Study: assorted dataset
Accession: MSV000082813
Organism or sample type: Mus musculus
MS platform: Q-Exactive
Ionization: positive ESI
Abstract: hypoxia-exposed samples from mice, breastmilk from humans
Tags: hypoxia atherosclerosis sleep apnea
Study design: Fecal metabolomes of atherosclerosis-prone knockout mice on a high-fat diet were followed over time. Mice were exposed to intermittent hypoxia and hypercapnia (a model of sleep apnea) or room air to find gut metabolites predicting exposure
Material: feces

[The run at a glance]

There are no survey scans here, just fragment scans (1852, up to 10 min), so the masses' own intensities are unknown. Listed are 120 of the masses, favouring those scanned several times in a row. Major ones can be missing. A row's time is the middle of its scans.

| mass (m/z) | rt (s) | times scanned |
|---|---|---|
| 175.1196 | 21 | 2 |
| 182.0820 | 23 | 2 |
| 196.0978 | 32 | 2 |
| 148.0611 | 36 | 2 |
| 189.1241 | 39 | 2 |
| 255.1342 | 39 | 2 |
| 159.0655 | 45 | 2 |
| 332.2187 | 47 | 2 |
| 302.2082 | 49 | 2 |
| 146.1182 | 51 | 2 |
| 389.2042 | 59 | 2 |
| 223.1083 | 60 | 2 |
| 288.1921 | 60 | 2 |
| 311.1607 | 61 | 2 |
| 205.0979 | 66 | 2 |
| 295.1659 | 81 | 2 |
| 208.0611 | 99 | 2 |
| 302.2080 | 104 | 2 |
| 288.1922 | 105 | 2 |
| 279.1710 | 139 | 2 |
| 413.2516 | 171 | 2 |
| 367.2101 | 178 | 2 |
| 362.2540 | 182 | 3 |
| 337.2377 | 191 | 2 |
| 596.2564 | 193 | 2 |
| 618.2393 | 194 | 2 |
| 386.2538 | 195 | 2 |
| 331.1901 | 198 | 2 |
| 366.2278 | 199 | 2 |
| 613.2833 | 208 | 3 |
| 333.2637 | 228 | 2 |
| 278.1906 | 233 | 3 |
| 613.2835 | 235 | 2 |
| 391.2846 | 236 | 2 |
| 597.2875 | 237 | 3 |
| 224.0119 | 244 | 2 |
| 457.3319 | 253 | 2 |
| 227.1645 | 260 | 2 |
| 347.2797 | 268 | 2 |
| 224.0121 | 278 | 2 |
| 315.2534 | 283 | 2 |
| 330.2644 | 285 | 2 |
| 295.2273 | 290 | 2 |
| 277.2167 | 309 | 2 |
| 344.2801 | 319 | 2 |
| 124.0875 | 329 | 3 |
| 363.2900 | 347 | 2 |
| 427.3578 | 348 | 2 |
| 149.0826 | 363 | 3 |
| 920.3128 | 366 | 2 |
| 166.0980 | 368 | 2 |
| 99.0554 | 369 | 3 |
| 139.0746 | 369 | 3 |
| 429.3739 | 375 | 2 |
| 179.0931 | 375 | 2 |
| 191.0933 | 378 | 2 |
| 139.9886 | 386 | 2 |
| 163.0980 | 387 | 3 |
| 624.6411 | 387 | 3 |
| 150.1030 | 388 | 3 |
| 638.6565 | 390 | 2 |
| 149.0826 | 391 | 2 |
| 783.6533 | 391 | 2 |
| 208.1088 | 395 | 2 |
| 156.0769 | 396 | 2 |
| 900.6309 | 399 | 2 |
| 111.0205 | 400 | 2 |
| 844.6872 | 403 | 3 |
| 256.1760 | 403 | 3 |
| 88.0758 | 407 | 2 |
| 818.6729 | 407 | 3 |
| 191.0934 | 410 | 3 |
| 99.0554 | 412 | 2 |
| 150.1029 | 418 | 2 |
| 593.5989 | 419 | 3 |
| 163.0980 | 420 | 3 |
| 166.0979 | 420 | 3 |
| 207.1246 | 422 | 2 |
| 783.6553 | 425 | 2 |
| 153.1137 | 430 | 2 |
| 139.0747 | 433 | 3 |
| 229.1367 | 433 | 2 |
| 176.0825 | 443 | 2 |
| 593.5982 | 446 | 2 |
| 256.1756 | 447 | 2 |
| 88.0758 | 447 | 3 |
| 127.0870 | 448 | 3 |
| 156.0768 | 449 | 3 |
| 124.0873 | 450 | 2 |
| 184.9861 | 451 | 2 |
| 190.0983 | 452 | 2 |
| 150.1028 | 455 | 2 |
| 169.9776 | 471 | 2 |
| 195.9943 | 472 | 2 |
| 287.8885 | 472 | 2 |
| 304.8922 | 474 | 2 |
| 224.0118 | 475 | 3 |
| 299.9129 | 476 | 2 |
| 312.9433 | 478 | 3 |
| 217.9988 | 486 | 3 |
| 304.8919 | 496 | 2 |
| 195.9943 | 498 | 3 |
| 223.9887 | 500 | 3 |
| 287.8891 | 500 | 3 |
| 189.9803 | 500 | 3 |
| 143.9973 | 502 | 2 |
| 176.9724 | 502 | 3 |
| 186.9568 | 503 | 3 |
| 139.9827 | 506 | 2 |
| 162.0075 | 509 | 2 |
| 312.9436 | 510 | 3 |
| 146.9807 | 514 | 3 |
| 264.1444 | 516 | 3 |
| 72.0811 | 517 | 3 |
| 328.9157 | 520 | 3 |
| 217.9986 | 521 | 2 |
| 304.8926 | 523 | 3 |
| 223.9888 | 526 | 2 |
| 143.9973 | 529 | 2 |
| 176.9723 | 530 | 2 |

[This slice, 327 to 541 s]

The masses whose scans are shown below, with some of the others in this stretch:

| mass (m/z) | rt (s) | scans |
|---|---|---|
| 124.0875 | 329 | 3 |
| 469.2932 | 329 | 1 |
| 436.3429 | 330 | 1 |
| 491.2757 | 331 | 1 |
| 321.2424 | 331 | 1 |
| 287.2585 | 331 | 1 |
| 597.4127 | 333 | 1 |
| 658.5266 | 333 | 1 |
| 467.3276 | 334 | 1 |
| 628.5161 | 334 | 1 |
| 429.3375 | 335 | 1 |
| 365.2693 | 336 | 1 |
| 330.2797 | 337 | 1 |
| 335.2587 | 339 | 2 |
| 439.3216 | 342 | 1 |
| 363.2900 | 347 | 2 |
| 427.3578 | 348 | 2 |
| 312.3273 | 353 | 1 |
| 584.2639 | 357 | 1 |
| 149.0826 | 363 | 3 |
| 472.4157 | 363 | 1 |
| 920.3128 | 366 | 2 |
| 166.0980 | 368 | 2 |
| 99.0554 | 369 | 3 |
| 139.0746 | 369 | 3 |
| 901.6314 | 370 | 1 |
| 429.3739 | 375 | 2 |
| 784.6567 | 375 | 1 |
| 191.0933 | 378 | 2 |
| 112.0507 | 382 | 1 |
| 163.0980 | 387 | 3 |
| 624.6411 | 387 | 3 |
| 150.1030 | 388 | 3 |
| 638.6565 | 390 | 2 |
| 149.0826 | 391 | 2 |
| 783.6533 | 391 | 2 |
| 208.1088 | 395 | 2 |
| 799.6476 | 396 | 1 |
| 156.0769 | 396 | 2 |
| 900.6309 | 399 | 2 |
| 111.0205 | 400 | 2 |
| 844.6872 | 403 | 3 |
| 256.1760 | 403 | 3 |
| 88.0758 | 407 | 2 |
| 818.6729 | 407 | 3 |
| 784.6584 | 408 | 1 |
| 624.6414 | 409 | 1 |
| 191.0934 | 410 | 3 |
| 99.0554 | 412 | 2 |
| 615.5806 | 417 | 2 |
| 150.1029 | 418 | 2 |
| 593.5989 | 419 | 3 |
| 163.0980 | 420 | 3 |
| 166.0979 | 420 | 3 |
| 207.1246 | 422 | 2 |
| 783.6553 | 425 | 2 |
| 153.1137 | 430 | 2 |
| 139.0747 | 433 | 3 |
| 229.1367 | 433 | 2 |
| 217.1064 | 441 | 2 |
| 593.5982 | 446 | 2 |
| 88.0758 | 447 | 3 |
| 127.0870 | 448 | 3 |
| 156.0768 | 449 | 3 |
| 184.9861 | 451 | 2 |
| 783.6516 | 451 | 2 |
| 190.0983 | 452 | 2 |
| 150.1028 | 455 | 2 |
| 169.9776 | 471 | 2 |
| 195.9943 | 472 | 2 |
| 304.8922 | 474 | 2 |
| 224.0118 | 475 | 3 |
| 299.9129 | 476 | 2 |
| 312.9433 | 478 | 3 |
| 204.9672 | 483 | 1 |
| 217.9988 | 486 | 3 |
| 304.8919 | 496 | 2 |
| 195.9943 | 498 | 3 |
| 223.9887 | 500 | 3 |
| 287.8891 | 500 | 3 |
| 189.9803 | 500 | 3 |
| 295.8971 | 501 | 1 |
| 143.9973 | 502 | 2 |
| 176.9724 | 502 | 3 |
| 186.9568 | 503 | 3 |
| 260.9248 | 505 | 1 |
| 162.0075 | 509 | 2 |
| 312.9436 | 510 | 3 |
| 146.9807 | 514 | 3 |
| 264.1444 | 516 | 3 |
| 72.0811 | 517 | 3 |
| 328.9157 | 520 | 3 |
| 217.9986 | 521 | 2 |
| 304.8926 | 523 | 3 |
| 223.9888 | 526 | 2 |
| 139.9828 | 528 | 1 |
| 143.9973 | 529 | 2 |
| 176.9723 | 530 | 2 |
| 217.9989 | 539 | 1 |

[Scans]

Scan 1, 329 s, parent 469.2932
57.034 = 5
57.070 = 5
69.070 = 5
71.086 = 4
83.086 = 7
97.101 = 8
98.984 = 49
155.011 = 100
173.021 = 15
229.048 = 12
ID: Lipid LPG O-16:1 (C22H45O8P, [M+H]+); chains and positions are not fixed.
Peaks: 57.034 C3H5O+; 57.070 C4H9+; 69.070 C5H9+; 71.086 C5H11+; 83.086 C6H11+; 97.101 C7H13+; 98.984 H4O4P+; 155.011 C3H8O5P+; 173.021 C3H10O6P+; 229.048 C6H14O7P+

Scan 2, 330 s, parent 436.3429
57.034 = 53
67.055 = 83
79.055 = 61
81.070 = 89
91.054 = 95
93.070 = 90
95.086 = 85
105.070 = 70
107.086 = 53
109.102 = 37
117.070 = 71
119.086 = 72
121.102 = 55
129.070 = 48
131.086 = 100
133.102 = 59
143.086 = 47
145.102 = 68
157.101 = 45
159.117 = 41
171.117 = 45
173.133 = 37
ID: Ion formula C26H46NO4+; adduct and structure open.
Peaks: 57.034 C3H5O+; 67.055 C5H7+; 79.055 C6H7+; 81.070 C6H9+; 91.054 C7H7+; 93.070 C7H9+; 95.086 C7H11+; 105.070 C8H9+; 107.086 C8H11+; 109.102 C8H13+; 117.070 C9H9+; 119.086 C9H11+; 121.102 C9H13+; 129.070 C10H9+; 131.086 C10H11+; 133.102 C10H13+; 143.086 C11H11+; 145.102 C11H13+; 157.101 C12H13+; 159.117 C12H15+; 171.117 C13H15+; 173.133 C13H17+

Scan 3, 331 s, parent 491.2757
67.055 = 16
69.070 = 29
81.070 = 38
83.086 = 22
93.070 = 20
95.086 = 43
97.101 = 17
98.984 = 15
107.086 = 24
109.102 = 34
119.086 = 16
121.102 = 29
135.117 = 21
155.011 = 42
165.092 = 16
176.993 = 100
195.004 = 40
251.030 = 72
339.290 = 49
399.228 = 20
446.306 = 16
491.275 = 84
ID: Elutes with scan 1, and the two masses fit one molecule, C22H45O8P, as [M+H]+ there and [M+Na]+ here. Likely the lipid LPG O-16:1 (C22H45O8P, [M+Na]+). Another ion of the same compound would help confirm this.
Peaks: 67.055 C5H7+; 69.070 C5H9+; 81.070 C6H9+; 83.086 C6H11+; 93.070 C7H9+; 95.086 C7H11+; 97.101 C7H13+; 107.086 C8H11+; 109.102 C8H13+; 119.086 C9H11+; 121.102 C9H13+; 135.117 C10H15+; 165.092 C10H13O2+; 176.993 C3H7NaO5P+; 195.004 C3H9NaO6P+; 251.030 C6H13NaO7P+; 339.290 C21H39O3+; 399.228 C19H37NaO5P+; 491.275 C22H45NaO8P+ (precursor)

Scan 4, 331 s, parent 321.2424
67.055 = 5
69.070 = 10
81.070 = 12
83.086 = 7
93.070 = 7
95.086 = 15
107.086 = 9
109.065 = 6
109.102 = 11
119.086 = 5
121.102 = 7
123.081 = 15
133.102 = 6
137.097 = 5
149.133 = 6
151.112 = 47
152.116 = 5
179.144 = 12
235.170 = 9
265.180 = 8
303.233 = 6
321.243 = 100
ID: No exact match. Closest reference: FA 18:3;O ([M+H-H2O]+ 277.2162), shifted by +44.0262 (+C2H4O). That gives C20H33O3+. Treat the relationship as a lead only.
Peaks: 67.055 C5H7+; 69.070 C5H9+; 81.070 C6H9+; 83.086 C6H11+; 93.070 C7H9+; 95.086 C7H11+; 107.086 C8H11+; 109.065 C7H9O+; 109.102 C8H13+; 119.086 C9H11+; 121.102 C9H13+; 123.081 C8H11O+; 133.102 C10H13+; 137.097 C9H13O+; 149.133 C11H17+; 151.112 C10H15O+; 179.144 C12H19O+; 235.170 C15H23O2+; 265.180 C16H25O3+; 303.233 C20H31O2+; 321.243 C20H33O3+ (precursor)

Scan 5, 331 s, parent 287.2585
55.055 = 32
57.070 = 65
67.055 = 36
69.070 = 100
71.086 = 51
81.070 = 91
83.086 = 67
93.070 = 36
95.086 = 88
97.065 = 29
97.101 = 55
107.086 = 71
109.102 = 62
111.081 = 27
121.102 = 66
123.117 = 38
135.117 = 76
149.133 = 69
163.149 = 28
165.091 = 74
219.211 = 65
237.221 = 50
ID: Likely formula C17H34O3 ([M+H]+, ion C17H35O3+). Likely class: Fatty Acyls.
Chance of each structure for C17H34O3 [M+H]+: methyl 10-hydroxyhexadecanoate, CCCCCCC(O)CCCCCCCCC(=O)OC: 5%; methyl 9-hydroxyhexadecanoate, CCCCCCCC(O)CCCCCCCC(=O)OC: 5%; Methyl 16-hydroxyhexadecanoate, COC(=O)CCCCCCCCCCCCCCCO: 4%; methyl 8-hydroxyhexadecanoate, CCCCCCCCC(O)CCCCCCC(=O)OC: 3%; methyl 7-hydroxyhexadecanoate, CCCCCCCCCC(O)CCCCCC(=O)OC: 3%; other: 80%
Peaks: 55.055 C4H7+; 57.070 C4H9+; 67.055 C5H7+; 69.070 C5H9+; 71.086 C5H11+; 81.070 C6H9+; 83.086 C6H11+; 93.070 C7H9+; 95.086 C7H11+; 97.065 C6H9O+; 97.101 C7H13+; 107.086 C8H11+; 109.102 C8H13+; 111.081 C7H11O+; 121.102 C9H13+; 123.117 C9H15+; 135.117 C10H15+; 149.133 C11H17+; 219.211 C16H27+; 237.221 C16H29O+

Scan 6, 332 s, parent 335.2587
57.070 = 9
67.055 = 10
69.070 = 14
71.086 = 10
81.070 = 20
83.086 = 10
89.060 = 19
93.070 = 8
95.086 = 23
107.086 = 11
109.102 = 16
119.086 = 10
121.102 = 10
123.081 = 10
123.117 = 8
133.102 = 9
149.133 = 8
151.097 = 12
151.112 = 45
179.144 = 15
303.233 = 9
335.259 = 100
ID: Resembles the [M+H-H2O]+ spectrum of FA 18:3;O (m/z 277.2162); the precursor differs by +C3H6O. That gives C21H35O3+. The scaffold is a hypothesis.
Peaks: 57.070 C4H9+; 67.055 C5H7+; 69.070 C5H9+; 81.070 C6H9+; 83.086 C6H11+; 93.070 C7H9+; 95.086 C7H11+; 107.086 C8H11+; 109.102 C8H13+; 119.086 C9H11+; 121.102 C9H13+; 123.081 C8H11O+; 123.117 C9H15+; 133.102 C10H13+; 149.133 C11H17+; 151.112 C10H15O+; 179.144 C12H19O+; 335.259 C21H35O3+ (precursor)

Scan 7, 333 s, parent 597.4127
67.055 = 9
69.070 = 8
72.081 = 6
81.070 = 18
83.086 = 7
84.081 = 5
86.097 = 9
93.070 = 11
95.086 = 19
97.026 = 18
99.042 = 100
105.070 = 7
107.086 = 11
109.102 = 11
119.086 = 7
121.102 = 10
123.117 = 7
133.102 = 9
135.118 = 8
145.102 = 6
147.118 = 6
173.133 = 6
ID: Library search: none. No confident formula. Low-mass fragments fit 173.133 C13H17+, 147.118 C11H15+, 145.102 C11H13+, 135.118 C10H15+, 133.102 C10H13+, 123.117 C9H15+, 121.102 C9H13+, 119.086 C9H11+, 109.102 C8H13+, 107.086 C8H11+, 105.070 C8H9+, 95.086 C7H11+, 93.070 C7H9+, 86.097 C5H12N+, 84.081 C5H10N+, 83.086 C6H11+, 81.070 C6H9+, 72.081 C4H10N+, 69.070 C5H9+, 67.055 C5H7+.

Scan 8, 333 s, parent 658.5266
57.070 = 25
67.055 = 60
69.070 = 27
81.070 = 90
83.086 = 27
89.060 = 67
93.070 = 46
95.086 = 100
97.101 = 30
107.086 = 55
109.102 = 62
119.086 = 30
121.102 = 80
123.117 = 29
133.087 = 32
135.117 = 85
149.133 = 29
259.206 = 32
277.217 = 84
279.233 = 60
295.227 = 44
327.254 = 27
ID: Likely formula C37H68O8 ([M+NH4]+, ion C37H72NO8+).
Peaks: 57.070 C4H9+; 67.055 C5H7+; 69.070 C5H9+; 81.070 C6H9+; 83.086 C6H11+; 93.070 C7H9+; 95.086 C7H11+; 97.101 C7H13+; 107.086 C8H11+; 109.102 C8H13+; 119.086 C9H11+; 121.102 C9H13+; 123.117 C9H15+; 135.117 C10H15+; 149.133 C11H17+; 259.206 C18H27O+; 277.217 C18H29O2+; 279.233 C18H31O2+; 295.227 C18H31O3+; 327.254 C19H35O4+

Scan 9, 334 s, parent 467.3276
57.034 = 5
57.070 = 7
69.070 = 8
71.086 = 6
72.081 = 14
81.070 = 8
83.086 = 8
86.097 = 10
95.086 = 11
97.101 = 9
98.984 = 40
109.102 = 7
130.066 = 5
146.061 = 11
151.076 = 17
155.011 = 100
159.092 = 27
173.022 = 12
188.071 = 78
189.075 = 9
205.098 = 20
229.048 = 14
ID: A weak lead: FA 18:2 amide of tryptophan, C29H42N2O3, [M+H]+.
Peaks: 57.034 C3H5O+; 57.070 C4H9+; 69.070 C5H9+; 71.086 C5H11+; 72.081 C4H10N+; 81.070 C6H9+; 83.086 C6H11+; 86.097 C5H12N+; 95.086 C7H11+; 97.101 C7H13+; 109.102 C8H13+; 130.066 C9H8N+; 146.061 C9H8NO+; 151.076 C9H11O2+; 159.092 C10H11N2+; 188.071 C11H10NO2+; 205.098 C11H13N2O2+

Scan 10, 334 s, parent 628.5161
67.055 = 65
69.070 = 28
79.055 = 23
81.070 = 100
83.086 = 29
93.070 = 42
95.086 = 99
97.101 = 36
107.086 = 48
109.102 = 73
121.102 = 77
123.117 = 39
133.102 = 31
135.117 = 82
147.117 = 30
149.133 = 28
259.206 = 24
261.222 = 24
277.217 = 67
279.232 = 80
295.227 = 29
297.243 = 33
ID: Likely formula C36H66O7 ([M+NH4]+, ion C36H70NO7+).
Peaks: 67.055 C5H7+; 69.070 C5H9+; 79.055 C6H7+; 81.070 C6H9+; 83.086 C6H11+; 93.070 C7H9+; 95.086 C7H11+; 97.101 C7H13+; 107.086 C8H11+; 109.102 C8H13+; 121.102 C9H13+; 123.117 C9H15+; 133.102 C10H13+; 135.117 C10H15+; 147.117 C11H15+; 149.133 C11H17+; 259.206 C18H27O+; 261.222 C18H29O+; 277.217 C18H29O2+; 279.232 C18H31O2+; 295.227 C18H31O3+; 297.243 C18H33O3+

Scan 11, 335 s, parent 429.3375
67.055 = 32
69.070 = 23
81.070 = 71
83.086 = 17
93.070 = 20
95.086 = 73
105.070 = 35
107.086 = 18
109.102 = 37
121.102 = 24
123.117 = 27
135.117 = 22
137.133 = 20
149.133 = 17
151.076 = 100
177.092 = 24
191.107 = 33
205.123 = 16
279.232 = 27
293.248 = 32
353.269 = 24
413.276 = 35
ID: Ion formula C28H45O3+; adduct and structure open.
Peaks: 67.055 C5H7+; 69.070 C5H9+; 81.070 C6H9+; 83.086 C6H11+; 93.070 C7H9+; 95.086 C7H11+; 105.070 C8H9+; 107.086 C8H11+; 109.102 C8H13+; 121.102 C9H13+; 123.117 C9H15+; 135.117 C10H15+; 137.133 C10H17+; 149.133 C11H17+; 151.076 C9H11O2+; 177.092 C11H13O2+; 191.107 C12H15O2+; 205.123 C13H17O2+; 279.232 C18H31O2+; 293.248 C19H33O2+

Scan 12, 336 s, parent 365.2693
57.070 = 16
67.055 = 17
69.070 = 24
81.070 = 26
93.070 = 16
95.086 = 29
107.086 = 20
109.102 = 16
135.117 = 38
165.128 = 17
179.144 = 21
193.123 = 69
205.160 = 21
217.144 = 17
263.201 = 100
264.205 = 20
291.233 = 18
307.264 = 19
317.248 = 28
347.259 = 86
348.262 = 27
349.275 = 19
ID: Ion formula C22H37O4+; adduct and structure open.
Peaks: 57.070 C4H9+; 67.055 C5H7+; 69.070 C5H9+; 81.070 C6H9+; 93.070 C7H9+; 95.086 C7H11+; 107.086 C8H11+; 109.102 C8H13+; 135.117 C10H15+; 165.128 C11H17O+; 179.144 C12H19O+; 193.123 C12H17O2+; 205.160 C14H21O+; 217.144 C11H21O4+; 263.201 C17H27O2+; 291.233 C19H31O2+; 307.264 C20H35O2+; 317.248 C21H33O2+; 347.259 C22H35O3+

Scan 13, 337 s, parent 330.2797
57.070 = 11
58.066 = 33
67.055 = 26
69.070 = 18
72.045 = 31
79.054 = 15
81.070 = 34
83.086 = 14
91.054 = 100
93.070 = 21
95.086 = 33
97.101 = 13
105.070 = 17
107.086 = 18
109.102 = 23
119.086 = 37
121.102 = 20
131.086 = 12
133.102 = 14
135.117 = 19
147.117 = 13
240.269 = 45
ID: Ion formula C22H36NO+; adduct and structure open.
Peaks: 57.070 C4H9+; 58.066 C3H8N+; 67.055 C5H7+; 69.070 C5H9+; 72.045 C3H6NO+; 79.054 C6H7+; 81.070 C6H9+; 83.086 C6H11+; 91.054 C7H7+; 93.070 C7H9+; 95.086 C7H11+; 97.101 C7H13+; 105.070 C8H9+; 107.086 C8H11+; 109.102 C8H13+; 119.086 C9H11+; 121.102 C9H13+; 131.086 C10H11+; 133.102 C10H13+; 135.117 C10H15+; 147.117 C11H15+

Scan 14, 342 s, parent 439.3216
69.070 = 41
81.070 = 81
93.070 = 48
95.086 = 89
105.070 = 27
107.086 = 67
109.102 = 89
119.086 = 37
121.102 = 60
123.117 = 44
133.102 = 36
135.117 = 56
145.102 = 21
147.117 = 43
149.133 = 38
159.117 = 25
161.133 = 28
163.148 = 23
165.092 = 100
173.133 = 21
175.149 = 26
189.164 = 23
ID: Level 3: related to the [M+H]+ ion of a known compound, CC(=CCCC(C)C1CCC2(C)C3=CCC4C(C)(C)C(=O)CCC4(C)C3CCC12C)C(=O)O, with -CH4 (-16.0313 Da). Ion C29H43O3+, neutral C29H42O3. The formula is firmer than the structure.
Peaks: 69.070 C5H9+; 81.070 C6H9+; 93.070 C7H9+; 95.086 C7H11+; 105.070 C8H9+; 107.086 C8H11+; 109.102 C8H13+; 119.086 C9H11+; 121.102 C9H13+; 123.117 C9H15+; 133.102 C10H13+; 135.117 C10H15+; 145.102 C11H13+; 147.117 C11H15+; 149.133 C11H17+; 159.117 C12H15+; 161.133 C12H17+; 163.148 C12H19+; 173.133 C13H17+; 175.149 C13H19+; 189.164 C14H21+

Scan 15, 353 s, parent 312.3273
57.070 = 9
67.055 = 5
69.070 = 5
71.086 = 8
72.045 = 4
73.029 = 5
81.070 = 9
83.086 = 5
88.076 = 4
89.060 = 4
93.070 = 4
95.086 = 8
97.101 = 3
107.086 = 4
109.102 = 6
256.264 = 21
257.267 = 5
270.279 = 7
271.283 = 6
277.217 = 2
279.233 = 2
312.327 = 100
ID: Best ion formula, uncertain: C20H42NO+. This scan alone may not settle the call.
Peaks: 57.070 C4H9+; 67.055 C5H7+; 69.070 C5H9+; 71.086 C5H11+; 72.045 C3H6NO+; 81.070 C6H9+; 83.086 C6H11+; 88.076 C4H10NO+; 93.070 C7H9+; 95.086 C7H11+; 97.101 C7H13+; 107.086 C8H11+; 109.102 C8H13+; 256.264 C16H34NO+; 270.279 C17H36NO+; 312.327 C20H42NO+ (precursor)

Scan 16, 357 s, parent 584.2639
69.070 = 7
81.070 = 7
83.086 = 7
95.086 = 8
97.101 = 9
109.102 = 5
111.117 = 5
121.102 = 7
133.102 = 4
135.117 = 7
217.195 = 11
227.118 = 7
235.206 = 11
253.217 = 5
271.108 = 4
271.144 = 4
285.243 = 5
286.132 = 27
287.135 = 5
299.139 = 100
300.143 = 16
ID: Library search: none. No confident formula. Low-mass fragments fit 135.117 C10H15+, 121.102 C9H13+, 111.117 C8H15+, 109.102 C8H13+, 97.101 C7H13+, 95.086 C7H11+, 83.086 C6H11+, 81.070 C6H9+, 69.070 C5H9+.

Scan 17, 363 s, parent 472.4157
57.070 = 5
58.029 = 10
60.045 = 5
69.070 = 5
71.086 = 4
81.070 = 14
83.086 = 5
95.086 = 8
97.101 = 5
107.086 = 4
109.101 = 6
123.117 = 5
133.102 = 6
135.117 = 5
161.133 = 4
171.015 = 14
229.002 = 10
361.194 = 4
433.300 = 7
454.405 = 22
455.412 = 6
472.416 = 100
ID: Best ion formula, uncertain: C31H54NO2+.
Peaks: 57.070 C4H9+; 58.029 C2H4NO+; 60.045 C2H6NO+; 69.070 C5H9+; 71.086 C5H11+; 81.070 C6H9+; 83.086 C6H11+; 95.086 C7H11+; 97.101 C7H13+; 107.086 C8H11+; 109.101 C8H13+; 123.117 C9H15+; 133.102 C10H13+; 135.117 C10H15+; 161.133 C12H17+; 454.405 C31H52NO+; 455.412 C31H53NO+•; 472.416 C31H54NO2+ (precursor)

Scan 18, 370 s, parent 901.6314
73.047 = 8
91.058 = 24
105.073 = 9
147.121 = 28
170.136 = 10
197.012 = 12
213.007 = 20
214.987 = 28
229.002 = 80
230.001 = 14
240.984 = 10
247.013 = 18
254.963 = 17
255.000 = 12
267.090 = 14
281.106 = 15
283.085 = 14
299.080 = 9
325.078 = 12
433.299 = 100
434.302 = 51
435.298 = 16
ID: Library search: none. No confident formula.

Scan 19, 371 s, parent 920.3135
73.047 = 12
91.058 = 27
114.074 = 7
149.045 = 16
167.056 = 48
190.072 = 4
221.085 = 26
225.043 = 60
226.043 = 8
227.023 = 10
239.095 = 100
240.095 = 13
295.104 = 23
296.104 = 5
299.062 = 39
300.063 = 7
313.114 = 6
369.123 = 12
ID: Likely siloxane background ion.

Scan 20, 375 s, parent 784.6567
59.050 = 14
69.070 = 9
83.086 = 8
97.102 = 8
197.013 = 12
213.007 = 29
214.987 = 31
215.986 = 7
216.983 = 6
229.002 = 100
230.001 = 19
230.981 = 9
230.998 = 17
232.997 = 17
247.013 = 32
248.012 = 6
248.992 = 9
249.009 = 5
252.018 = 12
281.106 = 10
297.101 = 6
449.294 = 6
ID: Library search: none. No confident formula. Low-mass fragments fit 97.102 C7H13+, 83.086 C6H11+, 69.070 C5H9+, 59.050 C3H7O+.

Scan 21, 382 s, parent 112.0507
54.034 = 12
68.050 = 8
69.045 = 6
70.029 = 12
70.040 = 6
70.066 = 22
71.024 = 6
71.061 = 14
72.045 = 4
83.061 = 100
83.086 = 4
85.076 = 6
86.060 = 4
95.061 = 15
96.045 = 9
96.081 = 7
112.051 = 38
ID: Likely formula C4H5N3O ([M+H]+, ion C4H6N3O+).

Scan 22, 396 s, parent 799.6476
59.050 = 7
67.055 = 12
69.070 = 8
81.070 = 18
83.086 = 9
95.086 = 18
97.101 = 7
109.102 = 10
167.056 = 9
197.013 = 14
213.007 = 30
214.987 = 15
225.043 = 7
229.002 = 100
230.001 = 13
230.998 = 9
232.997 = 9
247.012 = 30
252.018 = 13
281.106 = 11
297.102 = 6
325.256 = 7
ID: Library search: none. No confident formula. Low-mass fragments fit 109.102 C8H13+, 97.101 C7H13+, 95.086 C7H11+, 83.086 C6H11+, 81.070 C6H9+, 69.070 C5H9+, 67.055 C5H7+, 59.050 C3H7O+.

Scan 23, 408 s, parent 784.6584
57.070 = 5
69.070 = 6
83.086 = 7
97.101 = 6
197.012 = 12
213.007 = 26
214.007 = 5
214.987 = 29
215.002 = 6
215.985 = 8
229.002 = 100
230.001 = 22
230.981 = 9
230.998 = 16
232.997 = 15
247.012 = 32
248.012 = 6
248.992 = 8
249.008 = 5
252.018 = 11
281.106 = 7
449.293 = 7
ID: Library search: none. No confident formula. Low-mass fragments fit 97.101 C7H13+, 83.086 C6H11+, 69.070 C5H9+.

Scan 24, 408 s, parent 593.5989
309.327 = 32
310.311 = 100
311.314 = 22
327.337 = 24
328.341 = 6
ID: Likely CCCCCCCCCCCCCCCCCC(=O)NCCNC(=O)CCCCCCCCCCCCCCCCC or a close isomer (C38H76N2O2, [M+H]+). Likely class: Fatty Acyls.
Peaks: 309.327 C20H41N2+; 310.311 C20H40NO+; 327.337 C20H43N2O+

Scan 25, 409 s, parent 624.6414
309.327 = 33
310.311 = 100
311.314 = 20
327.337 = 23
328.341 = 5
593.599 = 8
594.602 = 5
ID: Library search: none. Ranked ion formulas (unconfirmed): C39H82N3O2+ 0.19.

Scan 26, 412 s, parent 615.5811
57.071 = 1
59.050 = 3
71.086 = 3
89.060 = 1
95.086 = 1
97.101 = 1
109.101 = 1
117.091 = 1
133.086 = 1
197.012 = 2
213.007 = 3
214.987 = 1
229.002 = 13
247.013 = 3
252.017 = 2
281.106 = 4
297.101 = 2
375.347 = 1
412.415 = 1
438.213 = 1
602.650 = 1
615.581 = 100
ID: Elutes with scan 24, and together they fit one molecule, C38H76N2O2, as [M+H]+ there and [M+Na]+ here. So this ion is probably C38H76N2NaO2+.

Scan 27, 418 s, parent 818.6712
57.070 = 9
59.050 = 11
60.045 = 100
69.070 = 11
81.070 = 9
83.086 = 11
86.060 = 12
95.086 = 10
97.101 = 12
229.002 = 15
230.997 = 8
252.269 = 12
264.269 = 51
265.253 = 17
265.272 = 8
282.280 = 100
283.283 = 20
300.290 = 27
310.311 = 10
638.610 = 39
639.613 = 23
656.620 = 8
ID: Likely formula C46H91NO10 ([M+H]+, ion C46H92NO10+). Likely class: Sphingolipids.
Peaks: 57.070 C4H9+; 59.050 C3H7O+; 60.045 C2H6NO+; 69.070 C5H9+; 81.070 C6H9+; 83.086 C6H11+; 86.060 C4H8NO+; 95.086 C7H11+; 97.101 C7H13+; 252.269 C17H34N+; 264.269 C18H34N+; 265.253 C18H33O+; 282.280 C18H36NO+; 300.290 C18H38NO2+; 310.311 C20H40NO+; 638.610 C40H80NO4+; 656.620 C40H82NO5+

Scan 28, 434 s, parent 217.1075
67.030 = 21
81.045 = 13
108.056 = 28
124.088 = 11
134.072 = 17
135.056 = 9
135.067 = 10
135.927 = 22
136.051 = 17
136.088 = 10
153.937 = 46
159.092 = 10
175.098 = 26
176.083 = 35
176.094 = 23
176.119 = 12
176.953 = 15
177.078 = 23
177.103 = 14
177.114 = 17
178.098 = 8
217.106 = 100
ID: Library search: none. No confident formula. Low-mass fragments fit 159.092 C10H11N2+, 136.088 C7H10N3+, 135.067 C6H7N4+, 134.072 C7H8N3+, 124.088 C6H10N3+, 108.056 C5H6N3+, 81.045 C4H5N2+, 67.030 C3H3N2+. Commonly read as 159.092 (tryptophan immonium), though other structures fit.

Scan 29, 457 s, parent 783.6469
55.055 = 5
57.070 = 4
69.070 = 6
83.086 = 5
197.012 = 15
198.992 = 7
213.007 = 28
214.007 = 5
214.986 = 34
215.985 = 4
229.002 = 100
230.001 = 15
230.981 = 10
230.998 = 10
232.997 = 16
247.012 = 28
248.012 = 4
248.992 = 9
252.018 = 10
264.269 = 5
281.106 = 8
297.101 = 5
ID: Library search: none. No confident formula. Low-mass fragments fit 83.086 C6H11+, 69.070 C5H9+.

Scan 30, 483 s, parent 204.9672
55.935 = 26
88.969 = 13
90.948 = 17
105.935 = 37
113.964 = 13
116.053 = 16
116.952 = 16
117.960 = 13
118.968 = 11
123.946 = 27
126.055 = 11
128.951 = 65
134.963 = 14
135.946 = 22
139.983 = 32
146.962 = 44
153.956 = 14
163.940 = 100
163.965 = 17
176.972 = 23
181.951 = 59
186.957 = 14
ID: Likely inorganic or metal-containing ion.

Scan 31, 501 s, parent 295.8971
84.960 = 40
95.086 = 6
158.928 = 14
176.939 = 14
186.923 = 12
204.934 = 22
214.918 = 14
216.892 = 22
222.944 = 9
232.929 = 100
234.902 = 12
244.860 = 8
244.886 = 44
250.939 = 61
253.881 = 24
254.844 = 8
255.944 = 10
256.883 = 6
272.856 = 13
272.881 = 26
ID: Likely inorganic or metal-containing ion.

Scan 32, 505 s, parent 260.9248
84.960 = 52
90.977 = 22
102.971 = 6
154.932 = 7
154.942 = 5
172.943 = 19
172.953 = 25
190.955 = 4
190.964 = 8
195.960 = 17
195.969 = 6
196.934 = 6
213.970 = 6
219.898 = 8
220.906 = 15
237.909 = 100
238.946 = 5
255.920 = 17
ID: Likely inorganic or metal-containing ion.

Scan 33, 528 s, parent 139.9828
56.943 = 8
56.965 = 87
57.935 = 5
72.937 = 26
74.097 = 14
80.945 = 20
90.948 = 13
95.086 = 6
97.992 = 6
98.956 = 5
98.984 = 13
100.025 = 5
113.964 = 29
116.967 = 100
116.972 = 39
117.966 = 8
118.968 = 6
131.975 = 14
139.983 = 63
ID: Likely inorganic or metal-containing ion.

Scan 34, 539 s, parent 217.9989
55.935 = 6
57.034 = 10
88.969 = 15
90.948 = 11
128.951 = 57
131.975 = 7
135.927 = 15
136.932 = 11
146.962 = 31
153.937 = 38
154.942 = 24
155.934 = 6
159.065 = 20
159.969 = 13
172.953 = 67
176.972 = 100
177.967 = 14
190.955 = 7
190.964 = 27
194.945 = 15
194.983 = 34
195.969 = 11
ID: Likely inorganic or metal-containing ion.

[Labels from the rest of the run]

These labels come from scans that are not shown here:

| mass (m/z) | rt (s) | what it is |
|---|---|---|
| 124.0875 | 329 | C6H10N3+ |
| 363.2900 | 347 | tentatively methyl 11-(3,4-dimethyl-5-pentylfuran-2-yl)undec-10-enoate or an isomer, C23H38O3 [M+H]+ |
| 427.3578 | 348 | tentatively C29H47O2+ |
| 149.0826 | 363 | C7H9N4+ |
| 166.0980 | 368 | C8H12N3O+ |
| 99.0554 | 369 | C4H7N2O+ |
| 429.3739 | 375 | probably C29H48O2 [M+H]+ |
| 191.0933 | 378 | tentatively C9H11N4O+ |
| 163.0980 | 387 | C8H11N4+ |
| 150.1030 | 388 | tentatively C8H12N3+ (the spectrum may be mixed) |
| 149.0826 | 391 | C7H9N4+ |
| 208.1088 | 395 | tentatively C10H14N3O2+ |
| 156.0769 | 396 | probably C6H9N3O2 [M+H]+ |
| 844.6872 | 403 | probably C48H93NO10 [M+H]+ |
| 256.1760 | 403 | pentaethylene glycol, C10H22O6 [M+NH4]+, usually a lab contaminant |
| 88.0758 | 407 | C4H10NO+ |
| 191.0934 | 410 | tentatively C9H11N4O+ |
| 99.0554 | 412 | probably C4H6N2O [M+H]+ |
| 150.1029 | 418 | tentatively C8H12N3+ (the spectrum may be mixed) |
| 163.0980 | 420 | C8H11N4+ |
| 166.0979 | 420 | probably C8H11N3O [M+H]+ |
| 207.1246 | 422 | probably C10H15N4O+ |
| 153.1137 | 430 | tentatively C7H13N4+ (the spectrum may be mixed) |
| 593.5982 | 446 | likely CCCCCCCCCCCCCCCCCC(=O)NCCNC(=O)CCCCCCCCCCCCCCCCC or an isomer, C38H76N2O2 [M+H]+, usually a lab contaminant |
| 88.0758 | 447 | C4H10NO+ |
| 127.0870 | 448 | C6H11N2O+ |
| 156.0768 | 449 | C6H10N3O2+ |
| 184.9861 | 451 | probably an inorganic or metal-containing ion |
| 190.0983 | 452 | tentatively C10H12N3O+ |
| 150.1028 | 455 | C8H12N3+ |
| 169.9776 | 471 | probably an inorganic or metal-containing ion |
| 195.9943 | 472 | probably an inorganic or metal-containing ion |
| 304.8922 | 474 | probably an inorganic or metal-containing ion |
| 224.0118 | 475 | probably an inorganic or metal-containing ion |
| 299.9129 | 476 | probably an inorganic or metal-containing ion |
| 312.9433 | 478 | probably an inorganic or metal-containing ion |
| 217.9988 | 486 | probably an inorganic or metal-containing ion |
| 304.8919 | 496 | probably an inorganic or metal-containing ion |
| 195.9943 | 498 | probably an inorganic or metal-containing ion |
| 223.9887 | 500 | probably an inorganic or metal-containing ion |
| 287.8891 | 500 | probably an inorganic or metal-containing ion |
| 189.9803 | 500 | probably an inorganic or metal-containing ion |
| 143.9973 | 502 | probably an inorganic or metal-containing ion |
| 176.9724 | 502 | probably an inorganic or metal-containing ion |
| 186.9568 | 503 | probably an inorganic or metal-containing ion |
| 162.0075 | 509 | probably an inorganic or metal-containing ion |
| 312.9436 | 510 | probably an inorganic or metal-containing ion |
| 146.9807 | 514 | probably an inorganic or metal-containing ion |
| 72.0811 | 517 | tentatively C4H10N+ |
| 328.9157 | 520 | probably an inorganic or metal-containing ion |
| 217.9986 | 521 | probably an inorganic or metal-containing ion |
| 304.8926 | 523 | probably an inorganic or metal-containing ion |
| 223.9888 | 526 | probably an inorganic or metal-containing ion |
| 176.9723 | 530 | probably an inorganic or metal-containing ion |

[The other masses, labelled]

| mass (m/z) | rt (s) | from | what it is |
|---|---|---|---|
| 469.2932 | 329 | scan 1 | LPG O-16:1, C22H45O8P [M+H]+ |
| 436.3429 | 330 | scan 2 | C26H46NO4+ |
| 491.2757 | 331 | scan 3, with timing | probably [M+Na]+ of the molecule that gives 469.2932 (LPG O-16:1) |
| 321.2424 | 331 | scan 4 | C20H33O3+ |
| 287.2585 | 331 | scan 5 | probably C17H34O3 [M+H]+ |
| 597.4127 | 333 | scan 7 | no label |
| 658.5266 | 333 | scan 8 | probably C37H68O8 [M+NH4]+ |
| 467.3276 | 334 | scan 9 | tentatively FA 18:2 amide of tryptophan, C29H42N2O3 [M+H]+ |
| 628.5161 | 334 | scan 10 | probably C36H66O7 [M+NH4]+ |
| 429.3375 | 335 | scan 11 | C28H45O3+ |
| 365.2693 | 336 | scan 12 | C22H37O4+ |
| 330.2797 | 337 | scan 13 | C22H36NO+ |
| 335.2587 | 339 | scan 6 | C21H35O3+ |
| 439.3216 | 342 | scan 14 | probably C29H42O3 [M+H]+ |
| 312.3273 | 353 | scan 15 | tentatively C20H42NO+ |
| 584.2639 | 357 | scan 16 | no label |
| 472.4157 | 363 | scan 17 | tentatively C31H54NO2+ |
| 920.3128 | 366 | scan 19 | probably a siloxane background ion |
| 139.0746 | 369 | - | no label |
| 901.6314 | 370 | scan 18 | no label |
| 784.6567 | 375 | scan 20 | no label |
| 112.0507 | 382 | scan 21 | probably C4H5N3O [M+H]+ |
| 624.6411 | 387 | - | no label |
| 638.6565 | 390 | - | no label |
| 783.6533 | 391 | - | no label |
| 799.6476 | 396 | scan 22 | no label |
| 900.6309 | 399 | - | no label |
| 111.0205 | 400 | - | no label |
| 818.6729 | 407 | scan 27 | probably C46H91NO10 [M+H]+ |
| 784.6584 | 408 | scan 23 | no label |
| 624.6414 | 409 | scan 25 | no label |
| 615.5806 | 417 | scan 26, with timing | probably [M+Na]+ of the molecule that gives 593.5989 (C38H76N2O2), usually a lab contaminant |
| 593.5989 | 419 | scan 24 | likely CCCCCCCCCCCCCCCCCC(=O)NCCNC(=O)CCCCCCCCCCCCCCCCC or an isomer, C38H76N2O2 [M+H]+, usually a lab contaminant |
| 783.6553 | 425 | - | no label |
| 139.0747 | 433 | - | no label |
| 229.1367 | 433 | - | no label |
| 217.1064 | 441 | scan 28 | no label |
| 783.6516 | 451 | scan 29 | no label |
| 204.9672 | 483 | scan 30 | probably an inorganic or metal-containing ion |
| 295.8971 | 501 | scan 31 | probably an inorganic or metal-containing ion |
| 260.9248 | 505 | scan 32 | probably an inorganic or metal-containing ion |
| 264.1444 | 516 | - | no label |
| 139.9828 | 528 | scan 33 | probably an inorganic or metal-containing ion |
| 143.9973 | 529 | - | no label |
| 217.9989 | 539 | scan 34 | probably an inorganic or metal-containing ion |

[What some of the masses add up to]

- At 329 s, 2 masses probably come from one molecule, LPG O-16:1 (C22H45O8P): 469.2932 [M+H]+ and 491.2757 [M+Na]+.
- At 419 s, 2 masses probably come from one molecule, likely CCCCCCCCCCCCCCCCCC(=O)NCCNC(=O)CCCCCCCCCCCCCCCCC or an isomer (C38H76N2O2), usually a lab contaminant: 593.5989 [M+H]+ and 615.5806 [M+Na]+.